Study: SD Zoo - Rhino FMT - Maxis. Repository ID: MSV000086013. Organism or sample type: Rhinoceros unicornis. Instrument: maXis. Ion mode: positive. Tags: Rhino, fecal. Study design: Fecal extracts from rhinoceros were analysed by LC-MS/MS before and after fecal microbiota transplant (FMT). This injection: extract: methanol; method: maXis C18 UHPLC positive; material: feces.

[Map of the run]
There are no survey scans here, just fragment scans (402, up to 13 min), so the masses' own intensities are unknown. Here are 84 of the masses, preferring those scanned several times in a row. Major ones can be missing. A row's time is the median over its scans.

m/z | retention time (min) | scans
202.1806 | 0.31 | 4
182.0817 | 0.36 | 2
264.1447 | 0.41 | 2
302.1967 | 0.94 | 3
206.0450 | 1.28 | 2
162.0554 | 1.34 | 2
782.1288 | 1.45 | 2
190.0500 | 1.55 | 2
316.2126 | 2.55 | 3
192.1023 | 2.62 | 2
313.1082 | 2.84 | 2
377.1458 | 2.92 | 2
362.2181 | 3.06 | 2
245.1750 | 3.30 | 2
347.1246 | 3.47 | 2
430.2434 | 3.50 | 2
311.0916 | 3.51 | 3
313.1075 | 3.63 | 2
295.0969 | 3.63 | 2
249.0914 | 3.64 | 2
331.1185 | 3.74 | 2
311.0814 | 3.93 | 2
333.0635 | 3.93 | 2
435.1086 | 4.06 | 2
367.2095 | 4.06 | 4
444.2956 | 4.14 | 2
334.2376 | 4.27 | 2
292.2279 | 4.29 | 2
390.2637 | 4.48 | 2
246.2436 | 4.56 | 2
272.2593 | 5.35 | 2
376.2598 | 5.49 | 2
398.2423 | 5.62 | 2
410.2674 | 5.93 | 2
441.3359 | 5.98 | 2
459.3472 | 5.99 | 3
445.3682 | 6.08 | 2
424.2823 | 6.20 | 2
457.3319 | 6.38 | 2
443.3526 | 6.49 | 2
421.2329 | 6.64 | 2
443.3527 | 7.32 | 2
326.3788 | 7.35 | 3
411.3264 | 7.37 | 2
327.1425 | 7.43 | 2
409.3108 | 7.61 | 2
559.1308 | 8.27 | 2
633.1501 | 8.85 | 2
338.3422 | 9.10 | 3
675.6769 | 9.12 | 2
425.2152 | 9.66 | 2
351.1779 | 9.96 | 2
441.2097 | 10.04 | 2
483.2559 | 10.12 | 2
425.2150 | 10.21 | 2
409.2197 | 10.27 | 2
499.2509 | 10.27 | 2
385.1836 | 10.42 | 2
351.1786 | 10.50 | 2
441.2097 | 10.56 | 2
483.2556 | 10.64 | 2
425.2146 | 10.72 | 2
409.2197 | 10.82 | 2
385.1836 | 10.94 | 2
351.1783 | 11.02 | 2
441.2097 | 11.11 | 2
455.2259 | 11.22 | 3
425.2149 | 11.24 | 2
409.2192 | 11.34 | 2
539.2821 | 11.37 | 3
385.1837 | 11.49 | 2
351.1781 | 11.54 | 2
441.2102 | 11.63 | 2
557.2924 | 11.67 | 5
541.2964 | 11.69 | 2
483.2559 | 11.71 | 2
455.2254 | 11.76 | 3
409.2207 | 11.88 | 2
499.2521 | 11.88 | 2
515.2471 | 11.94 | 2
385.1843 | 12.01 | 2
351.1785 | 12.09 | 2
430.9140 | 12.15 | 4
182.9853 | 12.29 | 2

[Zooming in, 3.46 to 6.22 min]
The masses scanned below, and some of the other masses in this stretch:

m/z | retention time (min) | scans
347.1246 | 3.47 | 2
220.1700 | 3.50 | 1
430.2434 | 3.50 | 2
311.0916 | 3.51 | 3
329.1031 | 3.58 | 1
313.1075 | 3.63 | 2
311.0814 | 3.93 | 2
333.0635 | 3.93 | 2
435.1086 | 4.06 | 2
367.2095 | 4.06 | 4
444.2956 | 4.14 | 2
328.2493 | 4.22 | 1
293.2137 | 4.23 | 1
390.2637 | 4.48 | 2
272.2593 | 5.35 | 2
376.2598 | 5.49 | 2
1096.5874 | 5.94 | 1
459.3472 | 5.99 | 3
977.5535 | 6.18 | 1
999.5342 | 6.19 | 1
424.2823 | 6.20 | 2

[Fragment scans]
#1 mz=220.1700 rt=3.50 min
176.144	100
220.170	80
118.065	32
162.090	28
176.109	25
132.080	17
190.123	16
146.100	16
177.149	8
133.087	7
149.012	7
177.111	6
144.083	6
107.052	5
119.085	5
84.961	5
Best ion formula, uncertain: C14H22NO+. This spectrum alone may not be enough to confirm it. Confidence 0.70.
Candidates for C14H21NO [M+H]+, with the chance of each: 4-(4-butylphenyl)morpholine, CCCCc1ccc(N2CCOCC2)cc1 0.09; 4-[4-(2-methylpropyl)phenyl]morpholine, CC(C)Cc1ccc(N2CCOCC2)cc1 0.03; none of these 0.88
Peak formulas, by exact mass: m/z 118.065 C8H8N+ (C6H14O lost); m/z 119.085 C9H11+ (C5H11NO lost); m/z 132.080 C9H10N+ (C5H12O lost); m/z 176.144 C12H18N+ (C2H4O lost); m/z 190.123 C12H16NO+ (C2H6 lost); m/z 220.170 precursor

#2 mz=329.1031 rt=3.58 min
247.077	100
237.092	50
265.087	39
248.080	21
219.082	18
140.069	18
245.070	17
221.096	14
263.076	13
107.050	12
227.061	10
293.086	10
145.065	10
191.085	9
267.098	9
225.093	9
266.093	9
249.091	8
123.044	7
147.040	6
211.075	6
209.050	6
Likely formula C18H16O6 ([M+H]+, ion C18H17O6+). Confidence 0.90.
Peak formulas, by exact mass: m/z 107.050 C7H7O+; m/z 145.065 C10H9O+ (C8H8O5 lost); m/z 211.075 C14H11O2+ (C4H6O4 lost); m/z 219.082 C16H11O+ (C2H6O5 lost); m/z 221.096 C16H13O+ (C2H4O5 lost); m/z 225.093 C15H13O2+ (C3H4O4 lost); m/z 237.092 C16H13O2+ (C2H4O4 lost); m/z 247.077 C17H11O2+; m/z 249.091 C17H13O2+ (CH4O4 lost); m/z 265.087 C17H13O3+ (CH2O2 + H2O lost)

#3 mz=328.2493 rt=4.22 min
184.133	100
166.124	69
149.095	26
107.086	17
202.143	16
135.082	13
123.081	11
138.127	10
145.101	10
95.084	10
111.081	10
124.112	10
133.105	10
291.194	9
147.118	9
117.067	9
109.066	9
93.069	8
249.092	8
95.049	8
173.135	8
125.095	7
Best ion formula, uncertain: C18H34NO4+. This scan alone may not settle the call. Confidence 0.68.
Peak formulas, by exact mass: m/z 93.069 C7H9+; m/z 95.049 C6H7O+; m/z 107.086 C8H11+; m/z 109.066 C7H9O+; m/z 111.081 C7H11O+; m/z 123.081 C8H11O+; m/z 135.082 C9H11O+; m/z 145.101 C11H13+; m/z 147.118 C11H15+; m/z 166.124 C10H16NO+ (C8H18O3 lost); m/z 184.133 C10H18NO2+ (C8H16O2 lost); m/z 202.143 C10H20NO3+ (C8H14O lost)

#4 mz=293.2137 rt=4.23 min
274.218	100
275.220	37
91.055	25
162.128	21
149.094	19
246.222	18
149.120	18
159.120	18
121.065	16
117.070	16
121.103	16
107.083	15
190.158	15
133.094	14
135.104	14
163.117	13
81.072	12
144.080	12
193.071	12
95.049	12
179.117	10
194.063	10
By mass alone: 117.070 C9H9+, 91.055 C7H7+. Often a marker: 91.055 (benzyl or tropylium); isomers are possible. Formula: undetermined. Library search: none.

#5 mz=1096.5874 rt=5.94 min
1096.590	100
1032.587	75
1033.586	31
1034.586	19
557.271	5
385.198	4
Tentatively CCC(C)C1N=C(O)C(CC(C)C)N=C(O)C(CC[S+](C)[O-])N=C(O)C(C(C)CC)N=C(O)C(C(C)C)N=C(O)C(Cc2ccccc2)N=C(O)C(Cc2ccccc2)N=C(O)C2CCCN2C(=O)C2CCCN2C1=O or a related isomer (C56H83N9O10S, [M+Na]+). Confidence 0.51. Likely class: Carboxylic acids and derivatives.
Candidates for C56H83N9O10S [M+Na]+, with the chance of each: CCC(C)C1N=C(O)C(CC(C)C)N=C(O)C(CC[S+](C)[O-])N=C(O)C(C(C)CC)N=C(O)C(C(C)C)N=C(O)C(Cc2ccccc2)N=C(O)C(Cc2ccccc2)N=C(O)C2CCCN2C(=O)C2CCCN2C1=O 0.26; Cyclolinopeptide C, CCC(C)C1NC(=O)C(CC[S+](C)[O-])NC(=O)C(C(C)CC)NC(=O)C(C(C)C)NC(=O)C(Cc2ccccc2)NC(=O)C(Cc2ccccc2)NC(=O)C2CCCN2C(=O)C2CCCN2C(=O)C(C(C)CC)NC1=O 0.14; none of these 0.60

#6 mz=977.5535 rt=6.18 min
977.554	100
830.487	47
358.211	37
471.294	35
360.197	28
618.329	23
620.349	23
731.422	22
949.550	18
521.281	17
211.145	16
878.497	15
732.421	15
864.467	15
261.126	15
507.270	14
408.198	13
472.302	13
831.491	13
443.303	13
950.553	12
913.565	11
Tentatively Cyclolinopeptide E, CCC(C)C1NC(=O)C(Cc2ccccc2)NC(=O)C(C(C)CC)NC(=O)C2CCCN2C(=O)C(Cc2ccccc2)NC(=O)C(C(C)C)NC(=O)C(C(C)CC)NC(=O)C(CC[S+](C)[O-])NC1=O or a related isomer (C51H76N8O9S, [M+H]+). Confidence 0.52. Likely class: Carboxylic acids and derivatives.
Peak formulas, by exact mass: m/z 864.467 C45H66N7O8S+ (C6H11NO lost); m/z 977.554 precursor

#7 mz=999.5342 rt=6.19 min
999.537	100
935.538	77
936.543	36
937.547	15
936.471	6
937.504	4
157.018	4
Appears at about the same time as scan 6, and together they fit one molecule, C51H76N8O9S, as [M+H]+ there and [M+Na]+ here. That would make the ion C51H76N8NaO9S+.
Candidates for C51H76N8O9S [M+Na]+, with the chance of each: CCC(C)C1N=C(O)C(Cc2ccccc2)N=C(O)C(CC(C)C)N=C(O)C2CCCN2C(=O)C(Cc2ccccc2)N=C(O)C(C(C)C)N=C(O)C(CC(C)C)N=C(O)C(CC[S+](C)[O-])N=C1O 0.43; Cyclolinopeptide E, CCC(C)C1NC(=O)C(Cc2ccccc2)NC(=O)C(C(C)CC)NC(=O)C2CCCN2C(=O)C(Cc2ccccc2)NC(=O)C(C(C)C)NC(=O)C(C(C)CC)NC(=O)C(CC[S+](C)[O-])NC1=O 0.10; none of these 0.47

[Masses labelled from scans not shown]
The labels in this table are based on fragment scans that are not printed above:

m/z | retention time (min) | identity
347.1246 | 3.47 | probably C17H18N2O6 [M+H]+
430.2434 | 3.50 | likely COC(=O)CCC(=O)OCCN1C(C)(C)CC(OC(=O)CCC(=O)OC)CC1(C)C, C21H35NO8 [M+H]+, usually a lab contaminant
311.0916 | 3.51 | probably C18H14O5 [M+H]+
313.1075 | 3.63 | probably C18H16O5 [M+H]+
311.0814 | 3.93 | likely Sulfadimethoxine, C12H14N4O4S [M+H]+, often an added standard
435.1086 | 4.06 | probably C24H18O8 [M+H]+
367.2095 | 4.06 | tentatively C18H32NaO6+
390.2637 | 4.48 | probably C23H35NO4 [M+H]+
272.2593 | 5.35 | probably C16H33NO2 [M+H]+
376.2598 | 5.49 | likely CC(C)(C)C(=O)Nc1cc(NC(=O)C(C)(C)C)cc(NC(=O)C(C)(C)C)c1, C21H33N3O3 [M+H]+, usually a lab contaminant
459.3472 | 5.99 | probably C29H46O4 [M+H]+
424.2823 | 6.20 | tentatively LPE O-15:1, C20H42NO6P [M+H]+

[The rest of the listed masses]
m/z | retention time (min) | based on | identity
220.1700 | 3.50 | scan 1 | tentatively C14H22NO+
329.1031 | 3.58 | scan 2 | probably C18H16O6 [M+H]+
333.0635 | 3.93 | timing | probably [M+Na]+ of the molecule that gives 311.0814 (likely Sulfadimethoxine), often an added standard
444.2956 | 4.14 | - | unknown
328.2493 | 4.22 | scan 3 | tentatively C18H34NO4+
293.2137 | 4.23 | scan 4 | unknown
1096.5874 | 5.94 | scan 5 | tentatively CCC(C)C1N=C(O)C(CC(C)C)N=C(O)C(CC[S+](C)[O-])N=C(O)C(C(C)CC)N=C(O)C(C(C)C)N=C(O)C(Cc2ccccc2)N=C(O)C(Cc2ccccc2)N=C(O)C2CCCN2C(=O)C2CCCN2C1=O or an isomer, C56H83N9O10S [M+Na]+
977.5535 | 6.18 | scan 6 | tentatively Cyclolinopeptide E or an isomer, C51H76N8O9S [M+H]+
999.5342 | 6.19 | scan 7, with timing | probably [M+Na]+ of the molecule that gives 977.5535 (tentatively Cyclolinopeptide E or an isomer)

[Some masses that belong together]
- At 3.93 min, 2 masses probably come from one molecule, likely Sulfadimethoxine (C12H14N4O4S), often an added standard: 311.0814 [M+H]+ and 333.0635 [M+Na]+.
- At 6.18 min, 2 masses probably come from one molecule, tentatively Cyclolinopeptide E or an isomer (C51H76N8O9S): 977.5535 [M+H]+ and 999.5342 [M+Na]+.